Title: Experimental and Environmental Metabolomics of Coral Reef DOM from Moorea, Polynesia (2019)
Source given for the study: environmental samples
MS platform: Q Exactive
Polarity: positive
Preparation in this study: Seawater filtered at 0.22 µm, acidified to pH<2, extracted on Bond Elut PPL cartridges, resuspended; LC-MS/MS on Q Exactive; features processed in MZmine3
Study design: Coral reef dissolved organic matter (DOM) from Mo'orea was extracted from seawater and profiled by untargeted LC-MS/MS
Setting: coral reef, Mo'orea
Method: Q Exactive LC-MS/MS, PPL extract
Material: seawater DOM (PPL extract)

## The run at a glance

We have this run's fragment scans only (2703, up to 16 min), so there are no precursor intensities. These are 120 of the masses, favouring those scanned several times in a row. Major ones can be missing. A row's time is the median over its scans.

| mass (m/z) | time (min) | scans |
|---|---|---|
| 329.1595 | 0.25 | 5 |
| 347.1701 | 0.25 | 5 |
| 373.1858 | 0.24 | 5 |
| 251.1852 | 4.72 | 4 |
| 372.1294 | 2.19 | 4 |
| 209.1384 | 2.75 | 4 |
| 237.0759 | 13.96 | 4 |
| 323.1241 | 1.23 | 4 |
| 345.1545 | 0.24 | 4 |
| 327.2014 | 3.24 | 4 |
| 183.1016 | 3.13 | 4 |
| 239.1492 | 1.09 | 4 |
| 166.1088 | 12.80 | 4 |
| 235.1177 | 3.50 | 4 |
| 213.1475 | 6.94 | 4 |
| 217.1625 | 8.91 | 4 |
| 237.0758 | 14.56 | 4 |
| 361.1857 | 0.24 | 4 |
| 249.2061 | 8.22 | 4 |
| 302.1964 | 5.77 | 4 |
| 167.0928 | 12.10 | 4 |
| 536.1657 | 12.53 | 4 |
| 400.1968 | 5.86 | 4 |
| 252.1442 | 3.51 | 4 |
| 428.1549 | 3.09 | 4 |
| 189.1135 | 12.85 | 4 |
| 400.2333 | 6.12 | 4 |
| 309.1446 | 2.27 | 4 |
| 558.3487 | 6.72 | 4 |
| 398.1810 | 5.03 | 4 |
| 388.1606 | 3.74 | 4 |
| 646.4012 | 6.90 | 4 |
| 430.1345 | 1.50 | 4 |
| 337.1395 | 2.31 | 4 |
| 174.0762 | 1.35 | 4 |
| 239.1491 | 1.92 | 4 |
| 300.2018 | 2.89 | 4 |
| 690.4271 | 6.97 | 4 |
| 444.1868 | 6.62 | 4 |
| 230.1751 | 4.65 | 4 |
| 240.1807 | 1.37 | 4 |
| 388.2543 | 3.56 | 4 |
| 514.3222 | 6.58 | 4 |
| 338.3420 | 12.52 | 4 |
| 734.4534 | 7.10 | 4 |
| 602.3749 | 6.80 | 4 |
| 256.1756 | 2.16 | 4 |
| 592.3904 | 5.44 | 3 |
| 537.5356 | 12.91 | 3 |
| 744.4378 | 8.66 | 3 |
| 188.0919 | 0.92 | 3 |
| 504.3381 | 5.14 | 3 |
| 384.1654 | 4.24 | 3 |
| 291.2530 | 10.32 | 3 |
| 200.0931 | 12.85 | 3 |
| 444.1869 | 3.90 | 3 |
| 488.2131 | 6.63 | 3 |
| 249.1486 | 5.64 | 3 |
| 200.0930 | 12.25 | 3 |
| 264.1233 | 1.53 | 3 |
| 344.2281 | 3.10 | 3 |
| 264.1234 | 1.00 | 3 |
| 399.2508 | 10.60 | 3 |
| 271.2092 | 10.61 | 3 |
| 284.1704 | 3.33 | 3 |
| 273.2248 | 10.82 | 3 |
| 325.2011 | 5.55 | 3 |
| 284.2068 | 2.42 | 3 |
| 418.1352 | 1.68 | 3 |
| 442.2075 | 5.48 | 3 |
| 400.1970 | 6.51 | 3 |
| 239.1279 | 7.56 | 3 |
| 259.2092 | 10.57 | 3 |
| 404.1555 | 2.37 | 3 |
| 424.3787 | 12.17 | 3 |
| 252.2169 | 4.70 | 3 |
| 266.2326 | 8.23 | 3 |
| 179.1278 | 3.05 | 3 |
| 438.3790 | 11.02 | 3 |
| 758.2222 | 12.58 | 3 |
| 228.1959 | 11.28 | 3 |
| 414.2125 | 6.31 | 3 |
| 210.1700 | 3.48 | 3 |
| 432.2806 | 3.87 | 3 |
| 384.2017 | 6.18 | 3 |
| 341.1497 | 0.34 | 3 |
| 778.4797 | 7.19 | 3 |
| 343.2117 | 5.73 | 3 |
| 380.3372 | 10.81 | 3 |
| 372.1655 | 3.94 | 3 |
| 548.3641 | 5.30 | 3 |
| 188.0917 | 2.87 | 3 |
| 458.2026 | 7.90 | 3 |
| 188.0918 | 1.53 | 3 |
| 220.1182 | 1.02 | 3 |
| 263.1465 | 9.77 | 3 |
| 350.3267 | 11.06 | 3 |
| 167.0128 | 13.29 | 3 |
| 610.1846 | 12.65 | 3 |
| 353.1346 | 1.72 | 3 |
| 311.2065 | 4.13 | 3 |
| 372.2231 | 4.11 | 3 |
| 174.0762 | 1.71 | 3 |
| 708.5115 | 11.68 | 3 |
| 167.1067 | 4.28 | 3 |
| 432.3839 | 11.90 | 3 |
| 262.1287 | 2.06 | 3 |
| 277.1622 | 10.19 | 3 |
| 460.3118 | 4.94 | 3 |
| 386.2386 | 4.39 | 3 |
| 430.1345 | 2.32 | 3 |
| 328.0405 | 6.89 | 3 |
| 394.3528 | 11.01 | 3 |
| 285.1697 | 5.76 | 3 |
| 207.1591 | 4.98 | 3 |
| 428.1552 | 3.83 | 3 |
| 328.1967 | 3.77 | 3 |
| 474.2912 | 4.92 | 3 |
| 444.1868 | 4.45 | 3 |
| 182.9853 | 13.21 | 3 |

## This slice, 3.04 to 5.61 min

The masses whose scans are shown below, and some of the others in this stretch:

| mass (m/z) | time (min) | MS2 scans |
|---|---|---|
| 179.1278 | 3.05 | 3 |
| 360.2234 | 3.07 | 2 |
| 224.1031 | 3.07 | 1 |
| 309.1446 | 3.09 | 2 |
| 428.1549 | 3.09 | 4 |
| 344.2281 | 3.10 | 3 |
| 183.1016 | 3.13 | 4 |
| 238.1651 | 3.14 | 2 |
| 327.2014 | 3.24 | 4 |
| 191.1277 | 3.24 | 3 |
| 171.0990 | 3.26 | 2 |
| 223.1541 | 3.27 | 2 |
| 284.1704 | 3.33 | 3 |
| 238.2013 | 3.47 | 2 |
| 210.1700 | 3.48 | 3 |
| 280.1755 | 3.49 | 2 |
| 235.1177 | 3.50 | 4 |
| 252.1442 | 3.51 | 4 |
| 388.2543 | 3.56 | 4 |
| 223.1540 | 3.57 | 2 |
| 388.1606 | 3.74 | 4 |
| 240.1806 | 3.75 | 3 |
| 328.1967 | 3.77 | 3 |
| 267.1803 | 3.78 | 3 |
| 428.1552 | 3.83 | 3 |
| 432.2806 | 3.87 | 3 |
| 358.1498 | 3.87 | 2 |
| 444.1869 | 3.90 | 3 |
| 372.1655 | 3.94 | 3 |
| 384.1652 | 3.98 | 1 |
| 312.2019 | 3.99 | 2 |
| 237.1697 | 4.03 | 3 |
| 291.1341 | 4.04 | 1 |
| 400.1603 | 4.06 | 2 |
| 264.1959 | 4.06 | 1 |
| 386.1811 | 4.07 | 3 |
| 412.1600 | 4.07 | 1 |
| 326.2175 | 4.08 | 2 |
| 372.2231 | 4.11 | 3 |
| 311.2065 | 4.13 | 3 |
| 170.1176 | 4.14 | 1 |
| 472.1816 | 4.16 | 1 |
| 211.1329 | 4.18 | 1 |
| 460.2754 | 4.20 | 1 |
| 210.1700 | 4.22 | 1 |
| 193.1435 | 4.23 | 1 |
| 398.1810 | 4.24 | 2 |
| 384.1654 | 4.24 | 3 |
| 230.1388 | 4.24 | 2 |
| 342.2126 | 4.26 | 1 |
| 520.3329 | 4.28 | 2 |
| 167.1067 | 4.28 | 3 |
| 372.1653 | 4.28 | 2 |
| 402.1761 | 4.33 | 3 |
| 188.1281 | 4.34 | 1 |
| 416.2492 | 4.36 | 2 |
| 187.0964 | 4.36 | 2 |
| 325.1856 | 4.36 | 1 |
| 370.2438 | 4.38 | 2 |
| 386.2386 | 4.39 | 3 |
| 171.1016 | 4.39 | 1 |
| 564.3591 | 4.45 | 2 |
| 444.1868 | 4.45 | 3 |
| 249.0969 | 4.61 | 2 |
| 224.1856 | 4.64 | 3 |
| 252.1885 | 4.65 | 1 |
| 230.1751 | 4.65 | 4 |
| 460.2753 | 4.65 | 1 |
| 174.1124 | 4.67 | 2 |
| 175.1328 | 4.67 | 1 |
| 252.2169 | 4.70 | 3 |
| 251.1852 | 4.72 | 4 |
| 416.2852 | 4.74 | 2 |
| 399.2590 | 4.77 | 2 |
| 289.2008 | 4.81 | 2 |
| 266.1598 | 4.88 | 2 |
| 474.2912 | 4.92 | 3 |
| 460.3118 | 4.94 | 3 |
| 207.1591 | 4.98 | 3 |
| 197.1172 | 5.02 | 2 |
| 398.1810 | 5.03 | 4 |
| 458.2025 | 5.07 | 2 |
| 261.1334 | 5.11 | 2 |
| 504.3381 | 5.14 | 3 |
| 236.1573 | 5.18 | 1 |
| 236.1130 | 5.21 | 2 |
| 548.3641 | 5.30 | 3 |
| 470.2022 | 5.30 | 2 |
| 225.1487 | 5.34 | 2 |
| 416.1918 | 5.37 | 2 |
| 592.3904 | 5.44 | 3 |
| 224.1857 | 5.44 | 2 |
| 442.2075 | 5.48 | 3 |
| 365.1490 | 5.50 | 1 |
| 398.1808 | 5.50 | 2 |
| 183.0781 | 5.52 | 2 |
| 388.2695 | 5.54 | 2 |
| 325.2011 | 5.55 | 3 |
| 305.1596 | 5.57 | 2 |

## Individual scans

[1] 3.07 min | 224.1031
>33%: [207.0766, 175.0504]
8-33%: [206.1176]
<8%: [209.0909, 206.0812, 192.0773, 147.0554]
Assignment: The ion is C10H14N3O3+. Confidence 1.00.

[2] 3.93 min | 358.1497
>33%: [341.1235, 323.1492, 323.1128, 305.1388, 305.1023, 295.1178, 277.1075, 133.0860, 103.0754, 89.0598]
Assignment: The ion is C16H24NO8+. Confidence 1.00.

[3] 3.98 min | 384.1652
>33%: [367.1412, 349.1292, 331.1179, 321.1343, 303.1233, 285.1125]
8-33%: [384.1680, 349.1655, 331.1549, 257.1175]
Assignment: Assigned product ions: 349.1292 C18H21O7+, 331.1179 C18H19O6+, 303.1233 C17H19O5+. Ion C18H26NO8+, likely [M+NH4]+ of C18H22O8; structure open. Confidence 0.99.

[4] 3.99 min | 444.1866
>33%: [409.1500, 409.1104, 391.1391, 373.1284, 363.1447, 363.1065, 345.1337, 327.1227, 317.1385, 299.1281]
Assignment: Assigned product ions: 409.1500 C20H25O9+, 391.1391 C20H23O8+. Ion C20H30NO10+, likely [M+NH4]+ of C20H26O10; structure open. Confidence 0.97.

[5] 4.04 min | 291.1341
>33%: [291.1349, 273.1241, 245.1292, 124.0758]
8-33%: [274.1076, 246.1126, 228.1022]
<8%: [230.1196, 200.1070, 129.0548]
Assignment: The ion is C15H19N2O4+. Confidence 1.00.

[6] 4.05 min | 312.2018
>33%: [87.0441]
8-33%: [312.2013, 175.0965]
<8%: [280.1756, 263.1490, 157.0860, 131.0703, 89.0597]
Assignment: Ion C13H30NO7+, likely [M+NH4]+ of C13H26O7; structure open. Confidence 0.99. Likely class: Organooxygen compounds.
Candidates for C13H26O7 [M+NH4]+, with the chance of each: COCCOCCOCCOCCOCCOC(C)=O 0.18 | 2-methoxy-1,4,7,10,13,16-hexaoxacyclooctadecane, COC1COCCOCCOCCOCCOCCO1 0.07 | COCCOCCOCCOCCOCCOCC=O 0.03 | other 0.72

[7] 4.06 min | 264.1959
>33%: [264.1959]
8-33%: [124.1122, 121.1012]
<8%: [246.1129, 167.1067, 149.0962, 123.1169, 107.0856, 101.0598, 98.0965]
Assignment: The ion is C16H26NO2+. Confidence 1.00.

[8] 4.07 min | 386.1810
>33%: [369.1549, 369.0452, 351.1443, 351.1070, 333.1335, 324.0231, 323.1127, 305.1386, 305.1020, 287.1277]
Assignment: Ion C18H28NO8+, likely [M+NH4]+ of C18H24O8; structure open. Confidence 0.94.

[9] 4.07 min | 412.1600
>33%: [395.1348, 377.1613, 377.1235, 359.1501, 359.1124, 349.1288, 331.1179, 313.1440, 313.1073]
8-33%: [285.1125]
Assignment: Peaks explained: 395.1348 C19H23O9+, 377.1235 C19H21O8+. The ion is C19H26NO9+. Confidence 0.99.

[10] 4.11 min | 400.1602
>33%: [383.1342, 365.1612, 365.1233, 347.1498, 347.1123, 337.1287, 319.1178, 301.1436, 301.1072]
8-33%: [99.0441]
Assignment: Ion C18H26NO9+, likely [M+NH4]+ of C18H22O9; structure open. Confidence 0.99.

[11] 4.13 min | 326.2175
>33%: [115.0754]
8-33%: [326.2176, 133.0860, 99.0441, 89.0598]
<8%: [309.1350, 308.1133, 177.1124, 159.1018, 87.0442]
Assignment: Ion C14H32NO7+, likely [M+NH4]+ of C14H28O7; structure open. Confidence 0.97.
Candidates for C14H28O7 [M+NH4]+, with the chance of each: C=COCCOCCOCCOCCOCCOCCO 0.13 | 21-Crown-7, C1COCCOCCOCCOCCOCCOCCO1 0.03 | other 0.84

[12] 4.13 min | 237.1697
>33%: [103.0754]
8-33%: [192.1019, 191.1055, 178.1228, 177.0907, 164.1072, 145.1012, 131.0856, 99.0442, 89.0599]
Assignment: Ion C11H25O5+, likely [M+H]+ of C11H24O5; structure open. Confidence 0.96. Likely class: Organooxygen compounds.

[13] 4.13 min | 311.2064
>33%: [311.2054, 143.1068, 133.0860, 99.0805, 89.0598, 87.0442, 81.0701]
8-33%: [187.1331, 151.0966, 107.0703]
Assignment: Ion C14H31O7+, likely [M+H]+ of C14H30O7; structure open. Confidence 0.99.

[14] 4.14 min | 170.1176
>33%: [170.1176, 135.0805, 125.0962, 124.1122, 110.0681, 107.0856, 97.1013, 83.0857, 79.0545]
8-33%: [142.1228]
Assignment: Fragments: 107.0856 C8H11+, 97.1013 C7H13+. The ion is C9H16NO2+. Confidence 1.00.
Candidates for C9H17NO3 [M+H-H2O]+, with the chance of each: 9-amino-9-oxononanoic acid, NC(=O)CCCCCCCC(=O)O 0.10 | other 0.90

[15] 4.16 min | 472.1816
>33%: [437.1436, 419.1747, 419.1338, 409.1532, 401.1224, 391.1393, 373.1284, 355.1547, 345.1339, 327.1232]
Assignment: Fragments: 437.1436 C21H25O10+, 419.1338 C21H23O9+. Ion C21H30NO11+, likely [M+NH4]+ of C21H26O11; structure open. Confidence 0.97.

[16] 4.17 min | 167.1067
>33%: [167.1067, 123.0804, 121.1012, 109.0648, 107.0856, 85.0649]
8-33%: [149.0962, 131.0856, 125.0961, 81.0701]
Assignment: Ion C10H15O2+, likely [M+H]+ of C10H14O2; structure open. Confidence 0.84.

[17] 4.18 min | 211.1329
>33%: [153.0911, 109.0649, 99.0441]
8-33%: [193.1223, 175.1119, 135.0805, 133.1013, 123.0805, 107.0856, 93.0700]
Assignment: The ion is C12H19O3+. Confidence 1.00.

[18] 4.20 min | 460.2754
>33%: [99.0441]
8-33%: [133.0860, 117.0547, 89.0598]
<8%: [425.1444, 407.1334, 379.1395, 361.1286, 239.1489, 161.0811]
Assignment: Peaks explained: 133.0860 C6H13O3+, 117.0547 C5H9O3+, 99.0441 C5H7O2+, 89.0598 C4H9O2+. Ion C19H42NO11+, likely [M+NH4]+ of C19H38O11; structure open. Confidence 0.97.
Candidates for C19H38O11 [M+NH4]+, with the chance of each: O=C(O)CCOCCOCCOCCOCCOCCOCCOCCOCCO 0.10 | other 0.90

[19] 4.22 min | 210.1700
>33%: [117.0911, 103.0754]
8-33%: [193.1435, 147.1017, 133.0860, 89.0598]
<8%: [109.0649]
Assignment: Tentatively 1-[2-(2-ethoxyethoxy)ethoxy]-2-methoxyethane, CCOCCOCCOCCOC (C9H20O4, [M+NH4]+). Confidence 0.57. Likely class: Organooxygen compounds.
Candidates for C9H20O4 [M+NH4]+, with the chance of each: 1-[2-(2-ethoxyethoxy)ethoxy]-2-methoxyethane, CCOCCOCCOCCOC 0.57 | other 0.43

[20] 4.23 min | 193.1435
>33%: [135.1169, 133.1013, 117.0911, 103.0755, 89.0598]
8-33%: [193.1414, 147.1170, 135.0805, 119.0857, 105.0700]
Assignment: Appears at about the same time as scan 19, and together they fit one molecule, C9H20O4, as [M+NH4]+ there and [M+H]+ here. The ion is then C9H21O4+.
Candidates for C9H20O4 [M+H]+, with the chance of each: 2-[2-(2-Propoxyethoxy)ethoxy]ethanol, CCCOCCOCCOCCO 0.11 | other 0.89

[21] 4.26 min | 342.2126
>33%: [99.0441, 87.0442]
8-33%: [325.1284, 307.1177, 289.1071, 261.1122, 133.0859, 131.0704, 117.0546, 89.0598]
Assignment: Ion C14H32NO8+, likely [M+NH4]+ of C14H28O8; structure open. Confidence 0.95.
Candidates for C14H28O8 [M+NH4]+, with the chance of each: COC(=O)CCOCCOCCOCCOCCOCCO 0.23 | other 0.77

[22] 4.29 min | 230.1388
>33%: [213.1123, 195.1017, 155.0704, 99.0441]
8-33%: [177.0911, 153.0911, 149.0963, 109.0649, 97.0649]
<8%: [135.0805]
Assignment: The ion is C11H20NO4+. Confidence 1.00. Likely class: Lactones.

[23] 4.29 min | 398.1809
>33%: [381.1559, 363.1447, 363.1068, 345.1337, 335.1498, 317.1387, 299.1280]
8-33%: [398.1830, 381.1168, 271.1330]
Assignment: Ion C19H28NO8+, likely [M+NH4]+ of C19H24O8; structure open. Confidence 0.99.

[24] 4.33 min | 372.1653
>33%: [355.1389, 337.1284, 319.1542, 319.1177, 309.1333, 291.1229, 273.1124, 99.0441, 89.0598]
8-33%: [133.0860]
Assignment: Ion C17H26NO8+, likely [M+NH4]+ of C17H22O8; structure open. Confidence 0.97.

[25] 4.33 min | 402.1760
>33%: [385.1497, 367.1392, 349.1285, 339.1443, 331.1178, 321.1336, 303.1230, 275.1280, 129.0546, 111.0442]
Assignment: Ion C18H28NO9+, likely [M+NH4]+ of C18H24O9; structure open. Confidence 0.98.

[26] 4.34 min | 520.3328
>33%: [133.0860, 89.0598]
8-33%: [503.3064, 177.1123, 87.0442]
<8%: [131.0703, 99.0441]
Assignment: Neutral formula C22H46O12 ([M+NH4]+); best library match undecaethylene glycol, SMILES OCCOCCOCCOCCOCCOCCOCCOCCOCCOCCOCCO. Class: Organic oxygen compounds > Organooxygen compounds.

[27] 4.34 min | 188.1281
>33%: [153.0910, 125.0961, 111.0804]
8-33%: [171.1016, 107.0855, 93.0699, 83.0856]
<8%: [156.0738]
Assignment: The ion is C9H18NO3+. Confidence 1.00. Likely class: Lactones.

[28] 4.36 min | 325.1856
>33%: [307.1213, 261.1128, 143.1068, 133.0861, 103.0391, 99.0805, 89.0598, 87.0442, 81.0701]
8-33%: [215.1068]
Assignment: Ion C14H29O8+, likely [M+H]+ of C14H28O8; structure open. Confidence 0.91.

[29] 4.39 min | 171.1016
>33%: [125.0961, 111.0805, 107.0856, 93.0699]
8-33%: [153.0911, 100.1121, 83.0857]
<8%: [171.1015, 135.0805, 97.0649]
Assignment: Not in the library, but it fragments like 3-phenyllactic acid (O=C(O)C(O)Cc1ccccc1) offset by +4.0313 = +H4. Formula C9H14O3, [M+H]+. Most simply four more hydrogens, position undetermined. Treat the relationship as a lead only.

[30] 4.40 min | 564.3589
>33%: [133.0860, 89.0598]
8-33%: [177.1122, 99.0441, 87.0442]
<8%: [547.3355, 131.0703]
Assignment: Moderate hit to dodecaethylene glycol, OCCOCCOCCOCCOCCOCCOCCOCCOCCOCCOCCOCCO; C24H50O13 as [M+NH4]+. The formula is firmer than the structure. Class: Organic oxygen compounds / Organooxygen compounds.

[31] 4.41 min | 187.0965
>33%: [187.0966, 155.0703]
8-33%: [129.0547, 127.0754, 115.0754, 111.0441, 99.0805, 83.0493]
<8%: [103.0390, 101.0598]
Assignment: The ion is C9H15O4+. Confidence 0.99.

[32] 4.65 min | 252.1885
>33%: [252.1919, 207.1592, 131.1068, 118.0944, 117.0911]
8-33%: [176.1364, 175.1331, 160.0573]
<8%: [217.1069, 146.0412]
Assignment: No confident match or formula.

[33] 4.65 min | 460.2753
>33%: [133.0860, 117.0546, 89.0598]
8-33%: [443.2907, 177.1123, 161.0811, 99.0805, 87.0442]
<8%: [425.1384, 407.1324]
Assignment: Fragment formulas: 177.1123 C8H17O4+, 161.0811 C7H13O4+, 133.0860 C6H13O3+, 117.0546 C5H9O3+, 99.0805 C6H11O+, 89.0598 C4H9O2+. Likely COC(=O)COCCOCCOCCOCCOCCOCCOCCOCCO (C19H38O11, [M+NH4]+). Confidence 0.71. Likely class: Carboxylic acids and derivatives.
Candidates for C19H38O11 [M+NH4]+, with the chance of each: COC(=O)COCCOCCOCCOCCOCCOCCOCCOCCO 0.71 | O=C(O)CCOCCOCCOCCOCCOCCOCCOCCOCCO 0.05 | other 0.24

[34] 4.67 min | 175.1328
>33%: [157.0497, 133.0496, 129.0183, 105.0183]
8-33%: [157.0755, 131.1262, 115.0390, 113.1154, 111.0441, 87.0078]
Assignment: Tentative composition C9H19O3+. This scan alone may not settle the call. Much of the strong signal is not assigned to this ion.

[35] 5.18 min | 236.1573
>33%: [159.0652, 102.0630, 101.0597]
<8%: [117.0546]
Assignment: No confident match or formula.

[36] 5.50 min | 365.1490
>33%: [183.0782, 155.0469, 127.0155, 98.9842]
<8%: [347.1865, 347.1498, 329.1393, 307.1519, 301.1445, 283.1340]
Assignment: The ion is C12H31O8P2+. Confidence 1.00. Likely class: Organic phosphoric acids and derivatives.

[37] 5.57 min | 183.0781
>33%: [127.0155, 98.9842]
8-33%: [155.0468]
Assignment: Peaks explained: 155.0468 C4H12O4P+, 127.0155 C2H8O4P+, 98.9842 H4O4P+. C6H15O4P, seen as [M+H]+; assigned to Triethyl phosphate, CCOP(=O)(OCC)OCC. Confidence 0.98. Likely class: Organic phosphoric acids and derivatives.
Candidates for C6H15O4P [M+H]+, with the chance of each: Triethyl phosphate, CCOP(=O)(OCC)OCC 0.98 | other 0.02

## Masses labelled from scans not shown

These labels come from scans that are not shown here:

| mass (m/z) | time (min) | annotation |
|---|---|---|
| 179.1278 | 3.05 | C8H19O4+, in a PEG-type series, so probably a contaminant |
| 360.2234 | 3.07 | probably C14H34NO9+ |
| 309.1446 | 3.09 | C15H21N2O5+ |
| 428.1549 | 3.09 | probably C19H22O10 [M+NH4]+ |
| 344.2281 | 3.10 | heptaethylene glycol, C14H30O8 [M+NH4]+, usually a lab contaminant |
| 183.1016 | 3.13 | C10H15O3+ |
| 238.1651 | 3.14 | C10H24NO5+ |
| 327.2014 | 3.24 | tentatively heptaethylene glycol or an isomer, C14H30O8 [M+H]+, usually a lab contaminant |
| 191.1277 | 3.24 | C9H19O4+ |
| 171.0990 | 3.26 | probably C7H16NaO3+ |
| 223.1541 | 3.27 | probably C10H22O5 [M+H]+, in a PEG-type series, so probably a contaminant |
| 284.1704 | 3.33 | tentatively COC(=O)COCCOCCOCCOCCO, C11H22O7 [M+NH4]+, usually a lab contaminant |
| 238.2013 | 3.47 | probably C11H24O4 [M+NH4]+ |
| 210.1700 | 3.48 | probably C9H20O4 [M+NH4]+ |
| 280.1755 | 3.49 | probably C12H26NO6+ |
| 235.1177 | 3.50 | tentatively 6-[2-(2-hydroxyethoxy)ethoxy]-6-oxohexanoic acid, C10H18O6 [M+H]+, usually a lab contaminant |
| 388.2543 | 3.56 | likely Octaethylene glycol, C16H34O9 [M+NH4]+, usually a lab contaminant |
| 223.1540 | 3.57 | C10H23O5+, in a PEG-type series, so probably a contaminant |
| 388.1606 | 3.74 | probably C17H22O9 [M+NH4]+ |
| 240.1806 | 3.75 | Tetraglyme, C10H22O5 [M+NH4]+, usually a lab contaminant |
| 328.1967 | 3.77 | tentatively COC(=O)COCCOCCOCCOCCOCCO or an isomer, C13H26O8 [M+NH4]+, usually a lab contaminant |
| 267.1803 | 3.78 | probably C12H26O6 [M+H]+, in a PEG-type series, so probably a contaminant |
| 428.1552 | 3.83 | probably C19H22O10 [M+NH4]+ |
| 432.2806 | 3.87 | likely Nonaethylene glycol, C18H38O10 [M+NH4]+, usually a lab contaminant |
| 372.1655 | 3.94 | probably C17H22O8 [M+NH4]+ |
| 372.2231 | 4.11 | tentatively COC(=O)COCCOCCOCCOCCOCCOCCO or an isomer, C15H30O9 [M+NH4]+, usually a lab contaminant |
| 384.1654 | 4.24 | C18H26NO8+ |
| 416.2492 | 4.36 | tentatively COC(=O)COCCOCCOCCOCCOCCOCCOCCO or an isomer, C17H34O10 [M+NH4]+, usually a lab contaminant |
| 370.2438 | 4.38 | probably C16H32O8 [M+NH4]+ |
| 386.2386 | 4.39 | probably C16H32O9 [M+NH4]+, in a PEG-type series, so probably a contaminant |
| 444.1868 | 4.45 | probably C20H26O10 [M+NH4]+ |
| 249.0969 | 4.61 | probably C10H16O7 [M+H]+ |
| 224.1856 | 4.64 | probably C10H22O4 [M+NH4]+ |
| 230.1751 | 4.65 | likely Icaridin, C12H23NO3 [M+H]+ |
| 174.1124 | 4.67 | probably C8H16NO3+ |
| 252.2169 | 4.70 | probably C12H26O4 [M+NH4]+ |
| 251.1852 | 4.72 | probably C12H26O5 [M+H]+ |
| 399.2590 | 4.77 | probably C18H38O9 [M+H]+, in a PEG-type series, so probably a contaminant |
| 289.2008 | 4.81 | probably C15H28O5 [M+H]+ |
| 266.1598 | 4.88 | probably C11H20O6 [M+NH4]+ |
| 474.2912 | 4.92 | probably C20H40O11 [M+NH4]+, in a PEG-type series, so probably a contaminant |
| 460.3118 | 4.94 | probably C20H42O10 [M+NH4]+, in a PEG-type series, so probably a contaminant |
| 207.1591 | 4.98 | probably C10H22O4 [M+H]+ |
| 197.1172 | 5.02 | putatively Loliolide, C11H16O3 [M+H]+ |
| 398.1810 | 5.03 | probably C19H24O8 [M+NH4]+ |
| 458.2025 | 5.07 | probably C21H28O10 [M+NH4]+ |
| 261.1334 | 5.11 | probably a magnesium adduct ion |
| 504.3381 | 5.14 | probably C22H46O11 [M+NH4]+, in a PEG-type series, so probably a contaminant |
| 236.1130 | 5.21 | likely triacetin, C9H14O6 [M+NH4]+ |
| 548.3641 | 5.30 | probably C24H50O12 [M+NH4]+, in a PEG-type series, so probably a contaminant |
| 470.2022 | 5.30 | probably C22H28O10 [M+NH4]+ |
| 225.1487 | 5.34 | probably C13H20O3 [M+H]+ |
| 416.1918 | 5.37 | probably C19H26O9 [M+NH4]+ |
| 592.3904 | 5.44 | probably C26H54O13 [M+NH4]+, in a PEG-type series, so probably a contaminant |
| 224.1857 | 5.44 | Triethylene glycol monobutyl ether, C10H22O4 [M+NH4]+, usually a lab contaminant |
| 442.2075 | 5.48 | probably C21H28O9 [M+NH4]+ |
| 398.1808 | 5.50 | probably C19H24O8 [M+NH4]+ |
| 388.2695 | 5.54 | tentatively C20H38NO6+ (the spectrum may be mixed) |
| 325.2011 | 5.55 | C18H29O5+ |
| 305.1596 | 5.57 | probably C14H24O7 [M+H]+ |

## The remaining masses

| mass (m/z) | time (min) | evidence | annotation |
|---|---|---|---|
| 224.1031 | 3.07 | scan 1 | C10H14N3O3+ |
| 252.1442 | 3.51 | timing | probably [M+NH4]+ of the molecule that gives 235.1177 (C10H18O6), usually a lab contaminant |
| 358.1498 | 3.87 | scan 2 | C16H24NO8+ |
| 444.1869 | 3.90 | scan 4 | probably C20H26O10 [M+NH4]+ |
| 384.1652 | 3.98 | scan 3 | probably C18H22O8 [M+NH4]+ |
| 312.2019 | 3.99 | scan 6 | probably C13H26O7 [M+NH4]+ |
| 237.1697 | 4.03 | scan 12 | probably C11H24O5 [M+H]+ |
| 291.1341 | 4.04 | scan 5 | C15H19N2O4+ |
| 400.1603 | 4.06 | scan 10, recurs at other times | probably C18H22O9 [M+NH4]+ (perhaps background, or a peak's tail) |
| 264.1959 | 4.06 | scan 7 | C16H26NO2+ |
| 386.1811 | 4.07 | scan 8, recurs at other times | probably C18H24O8 [M+NH4]+ (perhaps background, or a peak's tail) |
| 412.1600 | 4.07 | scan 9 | C19H26NO9+ |
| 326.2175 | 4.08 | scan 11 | probably C14H28O7 [M+NH4]+ |
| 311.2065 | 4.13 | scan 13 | probably C14H30O7 [M+H]+, in a PEG-type series, so probably a contaminant |
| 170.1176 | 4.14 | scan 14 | C9H16NO2+ |
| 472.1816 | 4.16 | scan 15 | probably C21H26O11 [M+NH4]+ |
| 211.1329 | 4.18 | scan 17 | C12H19O3+ |
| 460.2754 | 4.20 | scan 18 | probably C19H38O11 [M+NH4]+, in a PEG-type series, so probably a contaminant |
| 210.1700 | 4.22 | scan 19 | tentatively 1-[2-(2-ethoxyethoxy)ethoxy]-2-methoxyethane, C9H20O4 [M+NH4]+, usually a lab contaminant |
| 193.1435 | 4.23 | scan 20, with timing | probably [M+H]+ of the molecule that gives 210.1700 (tentatively 1-[2-(2-ethoxyethoxy)ethoxy]-2-methoxyethane), usually a lab contaminant |
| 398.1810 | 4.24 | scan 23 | probably C19H24O8 [M+NH4]+ |
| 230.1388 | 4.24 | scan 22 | C11H20NO4+ |
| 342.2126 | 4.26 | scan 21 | probably C14H28O8 [M+NH4]+, in a PEG-type series, so probably a contaminant |
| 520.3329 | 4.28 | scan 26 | putatively undecaethylene glycol, C22H46O12 [M+NH4]+, usually a lab contaminant |
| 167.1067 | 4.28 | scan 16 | probably C10H14O2 [M+H]+ |
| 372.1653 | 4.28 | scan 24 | probably C17H22O8 [M+NH4]+ |
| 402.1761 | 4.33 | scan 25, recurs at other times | probably C18H24O9 [M+NH4]+ (perhaps background, or a peak's tail) |
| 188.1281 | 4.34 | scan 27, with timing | probably [M+NH4]+ of the molecule that gives 171.1016 (C9H14O3) |
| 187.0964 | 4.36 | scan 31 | C9H15O4+ |
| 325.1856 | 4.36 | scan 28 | probably C14H28O8 [M+H]+ |
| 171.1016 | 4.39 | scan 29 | probably C9H14O3 [M+H]+ |
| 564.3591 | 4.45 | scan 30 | tentatively dodecaethylene glycol or an isomer, C24H50O13 [M+NH4]+, usually a lab contaminant |
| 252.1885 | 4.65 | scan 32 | unknown |
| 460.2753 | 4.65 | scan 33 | likely COC(=O)COCCOCCOCCOCCOCCOCCOCCOCCO, C19H38O11 [M+NH4]+, usually a lab contaminant |
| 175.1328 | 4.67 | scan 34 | tentatively C9H19O3+ (the spectrum may be mixed) |
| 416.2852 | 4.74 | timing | probably [M+NH4]+ of the molecule that gives 399.2590 (C18H38O9), in a PEG-type series, so probably a contaminant |
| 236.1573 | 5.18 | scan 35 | unknown |
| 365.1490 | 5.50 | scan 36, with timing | probably [2M+H]+ of the molecule that gives 183.0781 (Triethyl phosphate), usually a lab contaminant |
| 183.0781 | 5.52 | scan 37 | Triethyl phosphate, C6H15O4P [M+H]+, usually a lab contaminant |

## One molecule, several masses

- At 3.50 min, 2 masses probably come from one molecule, tentatively 6-[2-(2-hydroxyethoxy)ethoxy]-6-oxohexanoic acid (C10H18O6), usually a lab contaminant: 235.1177 [M+H]+ and 252.1442 [M+NH4]+.
- At 4.22 min, 2 masses probably come from one molecule, tentatively 1-[2-(2-ethoxyethoxy)ethoxy]-2-methoxyethane (C9H20O4), usually a lab contaminant: 210.1700 [M+NH4]+ and 193.1435 [M+H]+.
- At 4.39 min, 2 masses probably come from one molecule, C9H14O3: 171.1016 [M+H]+ and 188.1281 [M+NH4]+.
- At 4.77 min, 2 masses probably come from one molecule, C18H38O9, in a PEG-type series, so probably a contaminant: 399.2590 [M+H]+ and 416.2852 [M+NH4]+.
- At 5.52 min, 2 masses probably come from one molecule, Triethyl phosphate (C6H15O4P), usually a lab contaminant: 183.0781 [M+H]+ and 365.1490 [2M+H]+.